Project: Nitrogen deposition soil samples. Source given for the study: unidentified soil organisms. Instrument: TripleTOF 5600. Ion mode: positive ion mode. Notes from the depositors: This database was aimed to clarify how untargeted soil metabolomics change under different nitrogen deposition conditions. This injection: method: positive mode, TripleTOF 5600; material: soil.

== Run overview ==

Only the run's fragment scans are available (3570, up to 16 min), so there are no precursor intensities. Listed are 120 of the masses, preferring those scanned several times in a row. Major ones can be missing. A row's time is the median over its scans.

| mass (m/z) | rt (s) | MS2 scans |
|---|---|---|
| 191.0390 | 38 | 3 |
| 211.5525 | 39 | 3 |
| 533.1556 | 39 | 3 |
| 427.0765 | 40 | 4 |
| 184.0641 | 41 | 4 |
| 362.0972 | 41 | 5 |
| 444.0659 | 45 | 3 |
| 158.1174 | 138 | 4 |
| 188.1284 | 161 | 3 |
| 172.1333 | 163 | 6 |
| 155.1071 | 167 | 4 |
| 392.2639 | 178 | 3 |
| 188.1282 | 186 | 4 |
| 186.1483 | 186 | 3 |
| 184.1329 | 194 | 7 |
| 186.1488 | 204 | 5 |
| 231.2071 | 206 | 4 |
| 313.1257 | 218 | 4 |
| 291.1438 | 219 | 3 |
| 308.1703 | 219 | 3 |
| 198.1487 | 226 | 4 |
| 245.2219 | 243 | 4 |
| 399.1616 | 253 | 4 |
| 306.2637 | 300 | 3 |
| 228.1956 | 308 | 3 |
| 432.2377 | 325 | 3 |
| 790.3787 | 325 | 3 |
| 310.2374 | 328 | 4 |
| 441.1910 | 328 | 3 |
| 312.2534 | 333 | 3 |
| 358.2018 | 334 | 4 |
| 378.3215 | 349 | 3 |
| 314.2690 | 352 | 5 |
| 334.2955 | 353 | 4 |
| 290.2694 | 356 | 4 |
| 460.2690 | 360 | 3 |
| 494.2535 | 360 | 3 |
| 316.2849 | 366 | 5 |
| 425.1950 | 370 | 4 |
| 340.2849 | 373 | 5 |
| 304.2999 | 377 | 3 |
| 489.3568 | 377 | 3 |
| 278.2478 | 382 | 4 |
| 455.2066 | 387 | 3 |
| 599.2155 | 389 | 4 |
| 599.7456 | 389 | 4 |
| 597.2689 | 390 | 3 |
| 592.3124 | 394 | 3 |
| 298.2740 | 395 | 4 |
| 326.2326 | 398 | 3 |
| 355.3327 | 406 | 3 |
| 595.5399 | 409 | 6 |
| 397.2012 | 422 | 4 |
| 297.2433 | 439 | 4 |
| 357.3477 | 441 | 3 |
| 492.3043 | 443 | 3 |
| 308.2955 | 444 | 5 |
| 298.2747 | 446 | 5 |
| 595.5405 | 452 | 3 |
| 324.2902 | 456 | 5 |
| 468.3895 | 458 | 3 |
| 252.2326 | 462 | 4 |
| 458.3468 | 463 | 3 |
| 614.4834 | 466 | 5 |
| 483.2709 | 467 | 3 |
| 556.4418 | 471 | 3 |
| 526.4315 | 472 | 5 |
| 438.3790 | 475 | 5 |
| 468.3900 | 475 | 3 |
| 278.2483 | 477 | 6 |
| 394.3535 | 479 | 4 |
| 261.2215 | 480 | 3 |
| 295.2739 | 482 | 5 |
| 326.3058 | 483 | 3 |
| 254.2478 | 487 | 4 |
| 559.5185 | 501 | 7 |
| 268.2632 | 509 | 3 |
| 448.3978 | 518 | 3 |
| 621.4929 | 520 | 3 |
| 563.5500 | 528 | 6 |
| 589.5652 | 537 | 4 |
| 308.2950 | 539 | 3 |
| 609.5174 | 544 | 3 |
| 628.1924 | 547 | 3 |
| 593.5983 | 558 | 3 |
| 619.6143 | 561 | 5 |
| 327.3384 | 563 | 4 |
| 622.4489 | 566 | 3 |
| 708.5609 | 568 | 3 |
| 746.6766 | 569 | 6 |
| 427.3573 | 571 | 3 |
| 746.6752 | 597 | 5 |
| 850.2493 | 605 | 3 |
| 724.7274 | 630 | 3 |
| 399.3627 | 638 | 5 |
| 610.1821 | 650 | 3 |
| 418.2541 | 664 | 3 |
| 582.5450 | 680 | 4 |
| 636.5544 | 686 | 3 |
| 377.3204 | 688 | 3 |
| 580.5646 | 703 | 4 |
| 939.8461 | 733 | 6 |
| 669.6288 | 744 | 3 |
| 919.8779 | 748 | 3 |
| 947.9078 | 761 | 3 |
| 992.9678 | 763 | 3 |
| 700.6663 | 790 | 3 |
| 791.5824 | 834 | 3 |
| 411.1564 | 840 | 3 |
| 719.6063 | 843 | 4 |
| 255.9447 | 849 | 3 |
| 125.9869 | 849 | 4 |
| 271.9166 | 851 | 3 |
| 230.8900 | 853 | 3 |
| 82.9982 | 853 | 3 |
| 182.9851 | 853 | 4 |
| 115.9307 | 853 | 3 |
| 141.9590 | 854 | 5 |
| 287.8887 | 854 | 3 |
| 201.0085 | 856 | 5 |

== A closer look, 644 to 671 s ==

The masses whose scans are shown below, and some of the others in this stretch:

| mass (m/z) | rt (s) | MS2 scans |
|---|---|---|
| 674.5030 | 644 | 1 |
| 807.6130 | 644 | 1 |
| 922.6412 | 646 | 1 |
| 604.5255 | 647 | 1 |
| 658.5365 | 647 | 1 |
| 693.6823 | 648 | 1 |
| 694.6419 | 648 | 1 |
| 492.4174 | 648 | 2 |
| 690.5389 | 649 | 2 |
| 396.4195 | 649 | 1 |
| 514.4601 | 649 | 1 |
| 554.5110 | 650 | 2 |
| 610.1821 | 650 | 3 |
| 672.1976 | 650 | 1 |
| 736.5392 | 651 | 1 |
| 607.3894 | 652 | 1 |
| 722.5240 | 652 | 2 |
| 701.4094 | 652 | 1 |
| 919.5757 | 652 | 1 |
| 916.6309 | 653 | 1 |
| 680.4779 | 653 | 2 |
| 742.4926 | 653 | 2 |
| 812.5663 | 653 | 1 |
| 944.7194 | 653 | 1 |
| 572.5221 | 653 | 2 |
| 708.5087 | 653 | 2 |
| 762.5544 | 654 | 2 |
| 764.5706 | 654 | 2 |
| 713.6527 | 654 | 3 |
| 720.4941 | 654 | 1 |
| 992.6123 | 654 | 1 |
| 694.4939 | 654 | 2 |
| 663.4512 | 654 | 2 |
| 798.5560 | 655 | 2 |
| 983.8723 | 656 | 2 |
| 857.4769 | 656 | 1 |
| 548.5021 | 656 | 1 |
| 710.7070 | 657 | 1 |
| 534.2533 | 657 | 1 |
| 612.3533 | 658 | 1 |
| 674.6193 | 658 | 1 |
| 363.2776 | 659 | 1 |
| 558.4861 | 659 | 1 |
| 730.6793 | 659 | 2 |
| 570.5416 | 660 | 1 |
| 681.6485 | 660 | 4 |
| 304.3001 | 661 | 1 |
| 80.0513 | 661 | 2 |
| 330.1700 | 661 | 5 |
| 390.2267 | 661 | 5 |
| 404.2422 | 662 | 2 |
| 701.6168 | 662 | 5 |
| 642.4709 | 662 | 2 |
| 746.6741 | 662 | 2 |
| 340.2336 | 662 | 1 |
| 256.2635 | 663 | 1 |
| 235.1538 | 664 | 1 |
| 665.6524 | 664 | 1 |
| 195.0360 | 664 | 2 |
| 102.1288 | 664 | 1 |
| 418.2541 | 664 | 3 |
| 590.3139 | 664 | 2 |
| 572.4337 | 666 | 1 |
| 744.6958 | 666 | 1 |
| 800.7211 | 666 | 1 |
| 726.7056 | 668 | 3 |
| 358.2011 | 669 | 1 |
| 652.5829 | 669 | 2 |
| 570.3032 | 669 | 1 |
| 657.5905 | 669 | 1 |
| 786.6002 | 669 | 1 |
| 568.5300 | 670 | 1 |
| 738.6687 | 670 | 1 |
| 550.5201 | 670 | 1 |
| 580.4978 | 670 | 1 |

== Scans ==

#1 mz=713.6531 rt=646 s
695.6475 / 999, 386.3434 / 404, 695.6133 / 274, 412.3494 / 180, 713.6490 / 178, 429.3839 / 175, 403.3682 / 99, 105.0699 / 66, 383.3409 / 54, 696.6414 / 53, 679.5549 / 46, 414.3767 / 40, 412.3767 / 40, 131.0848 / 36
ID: Ion formula probably C46H85N2O3+. Confidence 0.61.
Peak formulas, by exact mass: 105.0699: C8H9+; 383.3409: C26H43N2+; 386.3434: C26H44NO+; 403.3682: C26H47N2O+; 412.3767: C25H50NO3+; 414.3767: C28H48NO+; 429.3839: C28H49N2O+; 695.6475: C46H83N2O2+; 713.6490: C46H85N2O3+ precursor

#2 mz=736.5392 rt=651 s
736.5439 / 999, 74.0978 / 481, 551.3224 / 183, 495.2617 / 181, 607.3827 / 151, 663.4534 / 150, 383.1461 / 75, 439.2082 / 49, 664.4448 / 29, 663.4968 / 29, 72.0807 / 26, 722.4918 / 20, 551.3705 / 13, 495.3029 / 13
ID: Fragments with one fitting formula: 74.0978 C4H12N+, 72.0807 C4H10N+.

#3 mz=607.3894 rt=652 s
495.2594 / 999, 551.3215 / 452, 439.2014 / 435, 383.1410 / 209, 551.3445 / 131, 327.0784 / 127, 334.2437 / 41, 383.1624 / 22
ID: Likely formula C38H55O4P ([M+H]+, ion C38H56O4P+).

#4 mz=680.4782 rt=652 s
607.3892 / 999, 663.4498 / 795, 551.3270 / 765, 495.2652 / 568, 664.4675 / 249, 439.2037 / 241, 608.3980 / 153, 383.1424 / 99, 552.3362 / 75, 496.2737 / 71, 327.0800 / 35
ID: Likely Tris(2,4-di-tert-butylphenyl)phosphate, CC(C)(C)c1ccc(OP(=O)(Oc2ccc(C(C)(C)C)cc2C(C)(C)C)Oc2ccc(C(C)(C)C)cc2C(C)(C)C)c(C(C)(C)C)c1 (C42H63O4P, [M+NH4]+). Confidence 0.71.
Peak formulas, by exact mass: 383.1424: C22H24O4P+; 439.2037: C26H32O4P+; 495.2652: C30H40O4P+; 551.3270: C34H48O4P+; 607.3892: C38H56O4P+; 663.4498: C42H64O4P+
Structure candidates for C42H63O4P [M+NH4]+, most likely first: Tris(2,4-di-tert-butylphenyl)phosphate, CC(C)(C)c1ccc(OP(=O)(Oc2ccc(C(C)(C)C)cc2C(C)(C)C)Oc2ccc(C(C)(C)C)cc2C(C)(C)C)c(C(C)(C)C)c1, p=0.71; tris(3,5-ditert-butylphenyl) phosphate, CC(C)(C)c1cc(OP(=O)(Oc2cc(C(C)(C)C)cc(C(C)(C)C)c2)Oc2cc(C(C)(C)C)cc(C(C)(C)C)c2)cc(C(C)(C)C)c1, p=0.04; not listed, p=0.25

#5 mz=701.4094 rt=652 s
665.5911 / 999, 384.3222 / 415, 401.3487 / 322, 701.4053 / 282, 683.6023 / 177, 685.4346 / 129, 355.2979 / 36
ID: Appears at about the same time as scan 4, and the two masses fit one molecule, C42H63O4P, as [M+NH4]+ there and [M+K]+ here. The ion is then C42H63KO4P+.

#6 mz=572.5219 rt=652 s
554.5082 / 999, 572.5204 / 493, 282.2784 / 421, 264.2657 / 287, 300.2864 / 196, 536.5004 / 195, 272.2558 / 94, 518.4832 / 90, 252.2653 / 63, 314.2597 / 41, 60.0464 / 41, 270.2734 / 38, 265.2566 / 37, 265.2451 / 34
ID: Ion formula probably C34H70NO5+. Another ion of the same compound would help confirm this.

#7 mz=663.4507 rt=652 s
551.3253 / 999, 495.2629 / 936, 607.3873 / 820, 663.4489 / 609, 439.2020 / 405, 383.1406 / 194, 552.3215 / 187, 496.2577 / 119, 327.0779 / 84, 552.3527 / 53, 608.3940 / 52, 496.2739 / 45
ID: Comes out with scan 4, and together they fit one molecule, C42H63O4P, as [M+NH4]+ there and [M+H]+ here. [M+H]+ of Tris(2,4-di-tert-butylphenyl)phosphate (C42H63O4P); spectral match. CC(C)(C)c1ccc(OP(=O)(Oc2ccc(C(C)(C)C)cc2C(C)(C)C)Oc2ccc(C(C)(C)C)cc2C(C)(C)C)c(C(C)(C)C)c1.
Peak formulas, by exact mass: 383.1406: C22H24O4P+; 439.2020: C26H32O4P+; 495.2629: C30H40O4P+; 551.3253: C34H48O4P+; 607.3873: C38H56O4P+; 663.4489: C42H64O4P+ precursor

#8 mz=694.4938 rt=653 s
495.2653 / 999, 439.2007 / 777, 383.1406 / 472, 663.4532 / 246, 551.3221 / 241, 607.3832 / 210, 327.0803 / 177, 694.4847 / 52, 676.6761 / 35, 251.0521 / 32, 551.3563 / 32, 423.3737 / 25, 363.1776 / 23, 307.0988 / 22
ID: Precursor loses CH5N to 663.4532. Ranked ion formulas (unconfirmed): C36H72NO9S+ 0.15.

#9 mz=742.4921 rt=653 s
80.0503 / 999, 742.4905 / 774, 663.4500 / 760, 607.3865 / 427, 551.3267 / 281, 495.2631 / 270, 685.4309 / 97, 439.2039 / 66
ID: Fragments with one fitting formula: 80.0503 C5H6N+. Ranked ion formulas (unconfirmed): C40H72NO9S+ 0.26.

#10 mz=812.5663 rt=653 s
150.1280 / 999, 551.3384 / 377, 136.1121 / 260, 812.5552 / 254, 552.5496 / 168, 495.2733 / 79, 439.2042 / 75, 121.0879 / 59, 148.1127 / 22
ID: Fragments with one fitting formula: 150.1280 C10H16N+, 136.1121 C9H14N+.

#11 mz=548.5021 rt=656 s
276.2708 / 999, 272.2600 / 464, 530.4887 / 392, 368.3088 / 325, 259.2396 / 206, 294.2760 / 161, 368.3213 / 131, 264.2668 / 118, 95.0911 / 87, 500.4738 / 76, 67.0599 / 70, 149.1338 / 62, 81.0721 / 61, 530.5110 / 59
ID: Precursor loses H2O to 530.4887. Ranked ion formulas (unconfirmed): C35H66NO3+ 0.95. Top candidate: [M+H]+ of C35H65NO3. If C35H66NO3+: assigned ions: 530.4887 C35H64NO2+, 276.2708 C19H34N+, 272.2600 C16H34NO2+, 264.2668 C18H34N+, 149.1338 C11H17+.

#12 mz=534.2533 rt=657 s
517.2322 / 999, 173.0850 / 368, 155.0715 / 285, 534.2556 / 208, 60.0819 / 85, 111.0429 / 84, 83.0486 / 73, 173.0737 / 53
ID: Fragments with one fitting formula: 60.0819 C3H10N+. Ranked ion formulas (unconfirmed): C24H40NO12+ 0.33.

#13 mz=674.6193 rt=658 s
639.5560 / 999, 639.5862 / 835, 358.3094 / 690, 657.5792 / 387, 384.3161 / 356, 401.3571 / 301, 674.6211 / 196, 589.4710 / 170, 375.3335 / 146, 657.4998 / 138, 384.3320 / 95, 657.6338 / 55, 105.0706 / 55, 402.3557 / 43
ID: Ion formula probably C42H80N3O3+. Another ion of the same compound would help confirm this.

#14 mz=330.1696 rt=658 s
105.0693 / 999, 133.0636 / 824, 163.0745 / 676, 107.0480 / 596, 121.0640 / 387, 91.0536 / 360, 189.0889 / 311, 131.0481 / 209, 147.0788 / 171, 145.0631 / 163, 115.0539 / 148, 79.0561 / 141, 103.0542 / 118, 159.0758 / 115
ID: [M+NH4]+ of C19H20O4; a weak lead is c1cc(OCC2CO2)ccc1Cc1ccc(OCC2CO2)cc1 or something close to it. Confidence 0.56. Likely class: Benzene and substituted derivatives.
Peak formulas, by exact mass: 91.0536: C7H7+; 103.0542: C8H7+; 105.0693: C8H9+; 107.0480: C7H7O+; 115.0539: C9H7+; 121.0640: C8H9O+; 131.0481: C9H7O+; 133.0636: C9H9O+; 163.0745: C10H11O2+
Structure candidates for C19H20O4 [M+NH4]+, most likely first: c1cc(OCC2CO2)ccc1Cc1ccc(OCC2CO2)cc1, p=0.30; c1ccc(OCC2CO2)c(Cc2ccccc2OCC2CO2)c1, p=0.12; c1ccc(OCC2CO2)c(Cc2ccc(OCC3CO3)cc2)c1, p=0.07; not listed, p=0.51

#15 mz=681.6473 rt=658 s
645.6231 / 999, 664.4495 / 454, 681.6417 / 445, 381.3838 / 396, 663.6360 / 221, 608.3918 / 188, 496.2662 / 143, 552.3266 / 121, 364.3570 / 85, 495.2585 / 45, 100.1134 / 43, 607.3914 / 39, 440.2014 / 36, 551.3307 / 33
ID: Ion formula C42H85N2O4+; adduct and structure open. A better scan would help confirm this.

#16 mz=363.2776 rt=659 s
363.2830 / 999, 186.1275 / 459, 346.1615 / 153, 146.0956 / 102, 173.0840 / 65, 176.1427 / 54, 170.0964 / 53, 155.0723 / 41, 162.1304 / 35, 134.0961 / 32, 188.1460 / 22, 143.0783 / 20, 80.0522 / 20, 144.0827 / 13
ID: [M+H]+ of C25H34N2; a weak lead is Bis(2,6-diisopropylphenyl)carbodiimide, CC(C)c1cccc(C(C)C)c1N=C=Nc1c(C(C)C)cccc1C(C)C or something close to it. Confidence 0.68.
Peak formulas, by exact mass: 134.0961: C9H12N+; 146.0956: C10H12N+; 170.0964: C12H12N+; 176.1427: C12H18N+; 186.1275: C13H16N+; 363.2830: C25H35N2+ precursor
Structure candidates for C25H34N2 [M+H]+, most likely first: Bis(2,6-diisopropylphenyl)carbodiimide, CC(C)c1cccc(C(C)C)c1N=C=Nc1c(C(C)C)cccc1C(C)C, p=0.39; N,N'-bis[2,3-di(propan-2-yl)phenyl]methanediimine, CC(C)c1cccc(N=C=Nc2cccc(C(C)C)c2C(C)C)c1C(C)C, p=0.05; N,N'-bis[2,4-di(propan-2-yl)phenyl]methanediimine, CC(C)c1ccc(N=C=Nc2ccc(C(C)C)cc2C(C)C)c(C(C)C)c1, p=0.05; not listed, p=0.51

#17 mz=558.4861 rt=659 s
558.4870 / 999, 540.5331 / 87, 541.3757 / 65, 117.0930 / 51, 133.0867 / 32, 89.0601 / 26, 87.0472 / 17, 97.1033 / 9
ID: Ion formula C34H65NNaO3+; adduct and structure open. Another ion of the same compound would help confirm this.

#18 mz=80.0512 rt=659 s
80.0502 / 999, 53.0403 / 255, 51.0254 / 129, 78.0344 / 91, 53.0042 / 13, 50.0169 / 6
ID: Ion formula C5H6N+; adduct and structure open.

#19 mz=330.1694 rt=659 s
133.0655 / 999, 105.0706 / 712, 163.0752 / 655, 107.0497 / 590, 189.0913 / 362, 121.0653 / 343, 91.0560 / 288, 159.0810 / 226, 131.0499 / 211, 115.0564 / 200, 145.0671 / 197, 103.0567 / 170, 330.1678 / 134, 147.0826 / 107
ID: Level 3: C19H20O4 | [M+NH4]+ | 2,2`-{Methylenebis[(4,1-phenylene)oxymethylene]}bis(oxirane) or isomer | c1cc(OCC2CO2)ccc1Cc1ccc(OCC2CO2)cc1.
Peak formulas, by exact mass: 107.0497: C7H7O+; 121.0653: C8H9O+; 133.0655: C9H9O+; 159.0810: C11H11O+; 163.0752: C10H11O2+; 189.0913: C12H13O2+; 330.1678: C19H24NO4+ precursor

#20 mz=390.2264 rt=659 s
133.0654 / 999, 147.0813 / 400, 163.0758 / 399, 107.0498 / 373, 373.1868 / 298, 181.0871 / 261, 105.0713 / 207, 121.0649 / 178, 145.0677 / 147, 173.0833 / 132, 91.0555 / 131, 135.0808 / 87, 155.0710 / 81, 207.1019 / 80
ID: Ion formula C22H32NO5+; adduct and structure open. Confidence 0.99.
Peak formulas, by exact mass: 91.0555: C7H7+; 105.0713: C8H9+; 107.0498: C7H7O+; 121.0649: C8H9O+; 133.0654: C9H9O+; 135.0808: C9H11O+; 147.0813: C10H11O+; 155.0710: C8H11O3+; 163.0758: C10H11O2+; 181.0871: C10H13O3+; 207.1019: C12H15O3+

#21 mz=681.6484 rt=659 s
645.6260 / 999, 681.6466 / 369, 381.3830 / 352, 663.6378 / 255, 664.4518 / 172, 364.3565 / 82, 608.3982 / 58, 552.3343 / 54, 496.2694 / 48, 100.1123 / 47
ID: Ion formula C42H85N2O4+; adduct and structure open. Confidence 0.98. Likely class: Fatty Acyls.
Peak formulas, by exact mass: 100.1123: C6H14N+; 364.3565: C24H46NO+; 381.3830: C24H49N2O+; 645.6260: C42H81N2O2+; 663.6378: C42H83N2O3+; 681.6466: C42H85N2O4+ precursor

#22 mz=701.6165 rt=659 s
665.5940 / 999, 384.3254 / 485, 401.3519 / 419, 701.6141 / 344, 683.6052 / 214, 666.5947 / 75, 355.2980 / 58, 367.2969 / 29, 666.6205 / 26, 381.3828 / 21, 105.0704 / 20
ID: [M+H]+ of C44H80N2O4; a weak lead is CCCCCCC(O)CCCCCCCCCCC(=O)NCc1cccc(CNC(=O)CCCCCCCCCCC(O)CCCCCC)c1 or something close to it. Confidence 0.55.
Peak formulas, by exact mass: 384.3254: C26H42NO+; 401.3519: C26H45N2O+; 665.5940: C44H77N2O2+; 683.6052: C44H79N2O3+; 701.6141: C44H81N2O4+ precursor

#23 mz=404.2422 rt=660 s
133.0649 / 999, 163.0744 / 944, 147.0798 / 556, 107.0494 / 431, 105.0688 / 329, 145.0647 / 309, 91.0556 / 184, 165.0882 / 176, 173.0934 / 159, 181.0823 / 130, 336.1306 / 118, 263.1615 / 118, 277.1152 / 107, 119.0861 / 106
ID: Ion formula C23H34NO5+; adduct and structure open. Confidence 0.98.
Peak formulas, by exact mass: 91.0556: C7H7+; 105.0688: C8H9+; 107.0494: C7H7O+; 119.0861: C9H11+; 133.0649: C9H9O+; 145.0647: C10H9O+; 147.0798: C10H11O+; 163.0744: C10H11O2+

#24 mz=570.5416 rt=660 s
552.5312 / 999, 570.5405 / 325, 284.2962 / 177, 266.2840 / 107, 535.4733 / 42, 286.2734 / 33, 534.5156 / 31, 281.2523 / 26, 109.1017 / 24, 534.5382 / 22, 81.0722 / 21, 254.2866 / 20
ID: Likely formula C35H71NO4 ([M+H]+, ion C35H72NO4+). Confidence 0.95.
Peak formulas, by exact mass: 266.2840: C18H36N+; 284.2962: C18H38NO+; 552.5312: C35H70NO3+; 570.5405: C35H72NO4+ precursor

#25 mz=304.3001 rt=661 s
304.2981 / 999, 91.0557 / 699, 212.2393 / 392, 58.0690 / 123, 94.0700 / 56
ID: Benzododecinium, CCCCCCCCCCCC[N+](C)(C)Cc1ccccc1 or a close isomer (C21H38N, [M]+). Confidence 0.96.
Peak formulas, by exact mass: 91.0557: C7H7+; 212.2393: C14H30N+; 304.2981: C21H38N+ precursor
Structure candidates for C21H38N [M]+, most likely first: Benzododecinium, CCCCCCCCCCCC[N+](C)(C)Cc1ccccc1, p=0.48; not listed, p=0.52

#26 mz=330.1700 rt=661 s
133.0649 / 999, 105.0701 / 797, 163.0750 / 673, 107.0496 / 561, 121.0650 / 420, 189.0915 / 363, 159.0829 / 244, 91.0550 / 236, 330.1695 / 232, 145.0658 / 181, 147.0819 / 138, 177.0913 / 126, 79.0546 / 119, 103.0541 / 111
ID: C19H20O4, [M+NH4]+: 2,2`-{Methylenebis[(4,1-phenylene)oxymethylene]}bis(oxirane) or an isomer (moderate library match). c1cc(OCC2CO2)ccc1Cc1ccc(OCC2CO2)cc1.
Peak formulas, by exact mass: 79.0546: C6H7+; 91.0550: C7H7+; 103.0541: C8H7+; 107.0496: C7H7O+; 121.0650: C8H9O+; 133.0649: C9H9O+; 145.0658: C10H9O+; 147.0819: C10H11O+; 163.0750: C10H11O2+; 189.0915: C12H13O2+; 330.1695: C19H24NO4+ precursor

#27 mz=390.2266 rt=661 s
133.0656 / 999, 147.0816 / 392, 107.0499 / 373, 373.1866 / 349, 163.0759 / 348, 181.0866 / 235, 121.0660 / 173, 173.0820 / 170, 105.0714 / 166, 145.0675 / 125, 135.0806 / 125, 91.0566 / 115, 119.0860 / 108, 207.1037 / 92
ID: Ion formula C22H32NO5+; adduct and structure open. Confidence 0.99.
Peak formulas, by exact mass: 105.0714: C8H9+; 107.0499: C7H7O+; 119.0860: C9H11+; 121.0660: C8H9O+; 133.0656: C9H9O+; 135.0806: C9H11O+; 147.0816: C10H11O+; 163.0759: C10H11O2+; 173.0820: C8H13O4+; 181.0866: C10H13O3+

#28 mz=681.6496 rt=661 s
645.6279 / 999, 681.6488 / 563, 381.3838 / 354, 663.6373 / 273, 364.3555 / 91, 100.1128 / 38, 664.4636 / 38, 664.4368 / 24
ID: Ion formula C42H85N2O4+; adduct and structure open. Confidence 0.98.
Peak formulas, by exact mass: 364.3555: C24H46NO+; 381.3838: C24H49N2O+; 645.6279: C42H81N2O2+; 663.6373: C42H83N2O3+; 681.6488: C42H85N2O4+ precursor

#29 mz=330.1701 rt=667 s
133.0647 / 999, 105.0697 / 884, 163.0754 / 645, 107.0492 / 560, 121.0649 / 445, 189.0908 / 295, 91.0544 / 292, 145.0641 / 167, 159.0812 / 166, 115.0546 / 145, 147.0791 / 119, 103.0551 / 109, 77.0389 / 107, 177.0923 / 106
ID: C19H20O4, [M+NH4]+: 2,2`-{Methylenebis[(4,1-phenylene)oxymethylene]}bis(oxirane) or an isomer (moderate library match). c1cc(Cc2ccc(OCC3CO3)cc2)ccc1OCC1CO1.
Peak formulas, by exact mass: 77.0389: C6H5+; 91.0544: C7H7+; 103.0551: C8H7+; 107.0492: C7H7O+; 115.0546: C9H7+; 121.0649: C8H9O+; 133.0647: C9H9O+; 145.0641: C10H9O+; 147.0791: C10H11O+; 159.0812: C11H11O+; 163.0754: C10H11O2+; 189.0908: C12H13O2+

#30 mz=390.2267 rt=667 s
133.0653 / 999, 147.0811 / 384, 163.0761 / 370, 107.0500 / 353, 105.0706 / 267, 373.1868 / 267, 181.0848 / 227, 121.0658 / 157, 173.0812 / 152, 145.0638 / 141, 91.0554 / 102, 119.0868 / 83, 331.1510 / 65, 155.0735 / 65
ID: Ion formula C22H32NO5+; adduct and structure open. Confidence 0.99.
Peak formulas, by exact mass: 91.0554: C7H7+; 105.0706: C8H9+; 107.0500: C7H7O+; 119.0868: C9H11+; 121.0658: C8H9O+; 133.0653: C9H9O+; 145.0638: C10H9O+; 147.0811: C10H11O+; 163.0761: C10H11O2+; 173.0812: C8H13O4+; 181.0848: C10H13O3+

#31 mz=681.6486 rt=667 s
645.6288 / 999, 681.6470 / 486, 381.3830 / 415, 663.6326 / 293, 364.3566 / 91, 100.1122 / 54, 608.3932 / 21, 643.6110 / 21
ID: Likely formula C42H84N2O4 ([M+H]+, ion C42H85N2O4+). Confidence 0.98.
Peak formulas, by exact mass: 100.1122: C6H14N+; 364.3566: C24H46NO+; 381.3830: C24H49N2O+; 645.6288: C42H81N2O2+; 681.6470: C42H85N2O4+ precursor
Structure candidates for C42H84N2O4 [M+H]+, most likely first: CCCCCCC(O)CCCCCCCCCCC(=O)NCCCCCCNC(=O)CCCCCCCCCCC(O)CCCCCC, p=0.46; CCCCCCCCC(O)CCCCCCCCC(=O)NCCCCCCNC(=O)CCCCCCCCC(O)CCCCCCCC, p=0.05; not listed, p=0.49

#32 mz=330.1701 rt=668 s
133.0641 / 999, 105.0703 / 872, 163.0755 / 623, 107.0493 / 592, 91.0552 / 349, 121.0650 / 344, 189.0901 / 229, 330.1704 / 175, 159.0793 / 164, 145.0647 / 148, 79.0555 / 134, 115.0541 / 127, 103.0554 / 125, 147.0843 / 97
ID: [M+NH4]+ of C19H20O4. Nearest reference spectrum 2,2`-{Methylenebis[(4,1-phenylene)oxymethylene]}bis(oxirane), c1cc(OCC2CO2)ccc1Cc1ccc(OCC2CO2)cc1; the fit is partial, so an isomer is as likely.
Peak formulas, by exact mass: 79.0555: C6H7+; 91.0552: C7H7+; 103.0554: C8H7+; 107.0493: C7H7O+; 115.0541: C9H7+; 121.0650: C8H9O+; 133.0641: C9H9O+; 145.0647: C10H9O+; 159.0793: C11H11O+; 163.0755: C10H11O2+; 189.0901: C12H13O2+; 330.1704: C19H24NO4+ precursor

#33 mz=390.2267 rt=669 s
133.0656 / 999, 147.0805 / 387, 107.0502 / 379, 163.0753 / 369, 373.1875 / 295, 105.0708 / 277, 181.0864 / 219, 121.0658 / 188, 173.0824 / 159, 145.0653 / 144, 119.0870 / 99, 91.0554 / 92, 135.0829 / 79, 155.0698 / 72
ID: Ion formula C22H32NO5+; adduct and structure open. Confidence 0.99.
Peak formulas, by exact mass: 91.0554: C7H7+; 105.0708: C8H9+; 107.0502: C7H7O+; 119.0870: C9H11+; 121.0658: C8H9O+; 133.0656: C9H9O+; 145.0653: C10H9O+; 147.0805: C10H11O+; 155.0698: C8H11O3+; 163.0753: C10H11O2+; 173.0824: C8H13O4+; 181.0864: C10H13O3+

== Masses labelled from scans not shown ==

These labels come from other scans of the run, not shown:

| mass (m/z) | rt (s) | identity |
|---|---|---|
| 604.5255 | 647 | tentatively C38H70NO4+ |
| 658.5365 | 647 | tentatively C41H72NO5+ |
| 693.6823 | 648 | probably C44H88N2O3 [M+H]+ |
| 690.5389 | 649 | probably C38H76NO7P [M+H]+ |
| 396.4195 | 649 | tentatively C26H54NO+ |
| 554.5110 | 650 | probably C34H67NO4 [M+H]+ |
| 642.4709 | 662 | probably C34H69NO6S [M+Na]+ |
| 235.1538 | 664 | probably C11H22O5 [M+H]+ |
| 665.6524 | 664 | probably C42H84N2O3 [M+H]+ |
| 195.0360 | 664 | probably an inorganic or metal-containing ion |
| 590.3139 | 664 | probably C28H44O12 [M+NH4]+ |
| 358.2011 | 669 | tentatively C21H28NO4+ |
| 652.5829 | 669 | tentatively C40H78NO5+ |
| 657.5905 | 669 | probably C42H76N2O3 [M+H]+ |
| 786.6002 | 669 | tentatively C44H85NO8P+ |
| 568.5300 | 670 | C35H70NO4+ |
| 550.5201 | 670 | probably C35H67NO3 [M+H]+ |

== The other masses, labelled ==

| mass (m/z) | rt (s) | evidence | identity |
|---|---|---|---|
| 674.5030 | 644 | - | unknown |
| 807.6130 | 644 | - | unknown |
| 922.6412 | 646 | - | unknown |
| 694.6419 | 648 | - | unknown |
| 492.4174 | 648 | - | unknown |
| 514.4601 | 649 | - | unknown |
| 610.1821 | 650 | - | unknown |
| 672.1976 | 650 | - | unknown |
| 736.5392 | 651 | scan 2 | unknown |
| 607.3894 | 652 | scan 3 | probably C38H55O4P [M+H]+ |
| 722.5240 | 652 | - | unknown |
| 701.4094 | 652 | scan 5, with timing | probably [M+K]+ of the molecule that gives 663.4512 (putatively Tris(2,4-di-tert-butylphenyl)phosphate), usually a lab contaminant |
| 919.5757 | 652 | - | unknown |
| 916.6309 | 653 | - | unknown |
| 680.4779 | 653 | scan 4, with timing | probably [M+NH4]+ of the molecule that gives 663.4512 (putatively Tris(2,4-di-tert-butylphenyl)phosphate), usually a lab contaminant |
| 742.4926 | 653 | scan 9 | unknown |
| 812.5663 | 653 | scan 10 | unknown |
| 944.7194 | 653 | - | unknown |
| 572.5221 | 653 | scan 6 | tentatively C34H70NO5+ |
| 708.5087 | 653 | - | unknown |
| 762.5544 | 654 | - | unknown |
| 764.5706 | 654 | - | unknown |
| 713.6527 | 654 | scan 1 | tentatively C46H85N2O3+ |
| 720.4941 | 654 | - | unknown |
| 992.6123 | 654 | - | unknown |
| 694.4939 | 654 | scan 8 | unknown |
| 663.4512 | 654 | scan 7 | putatively Tris(2,4-di-tert-butylphenyl)phosphate, C42H63O4P [M+H]+, usually a lab contaminant |
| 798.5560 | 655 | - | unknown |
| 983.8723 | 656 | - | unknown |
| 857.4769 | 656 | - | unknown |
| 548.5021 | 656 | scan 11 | unknown |
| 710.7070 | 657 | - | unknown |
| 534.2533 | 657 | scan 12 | unknown |
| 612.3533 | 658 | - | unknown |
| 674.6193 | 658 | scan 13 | tentatively C42H80N3O3+ |
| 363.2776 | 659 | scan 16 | tentatively Bis(2,6-diisopropylphenyl)carbodiimide or an isomer, C25H34N2 [M+H]+, usually a lab contaminant |
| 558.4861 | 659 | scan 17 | probably C34H65NNaO3+ |
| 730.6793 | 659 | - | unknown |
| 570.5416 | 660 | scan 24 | probably C35H71NO4 [M+H]+ |
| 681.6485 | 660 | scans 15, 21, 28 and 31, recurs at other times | probably C42H84N2O4 [M+H]+ (perhaps background, or a peak's tail) |
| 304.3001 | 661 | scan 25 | Benzododecinium or an isomer, C21H38N [M]+, usually a lab contaminant |
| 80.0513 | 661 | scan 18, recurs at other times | probably C5H6N+ (perhaps background, or a peak's tail) |
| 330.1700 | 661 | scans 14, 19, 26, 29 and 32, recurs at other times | tentatively c1cc(OCC2CO2)ccc1Cc1ccc(OCC2CO2)cc1 or an isomer, C19H20O4 [M+NH4]+, usually a lab contaminant (perhaps background, or a peak's tail) |
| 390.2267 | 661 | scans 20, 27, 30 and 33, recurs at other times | C22H32NO5+ (perhaps background, or a peak's tail) |
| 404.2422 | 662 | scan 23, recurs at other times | C23H34NO5+ (perhaps background, or a peak's tail) |
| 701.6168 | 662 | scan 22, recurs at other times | tentatively CCCCCCC(O)CCCCCCCCCCC(=O)NCc1cccc(CNC(=O)CCCCCCCCCCC(O)CCCCCC)c1 or an isomer, C44H80N2O4 [M+H]+, usually a lab contaminant (perhaps background, or a peak's tail) |
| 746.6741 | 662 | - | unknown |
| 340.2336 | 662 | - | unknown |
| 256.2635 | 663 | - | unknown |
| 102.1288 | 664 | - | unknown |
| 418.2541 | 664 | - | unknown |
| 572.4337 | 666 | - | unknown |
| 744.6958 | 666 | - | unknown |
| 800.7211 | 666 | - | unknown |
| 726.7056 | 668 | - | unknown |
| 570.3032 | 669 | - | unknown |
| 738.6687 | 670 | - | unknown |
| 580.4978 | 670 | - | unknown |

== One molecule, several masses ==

- At 654 s, 3 masses probably come from one molecule, putatively Tris(2,4-di-tert-butylphenyl)phosphate (C42H63O4P), usually a lab contaminant: 663.4512 [M+H]+, 680.4779 [M+NH4]+ and 701.4094 [M+K]+.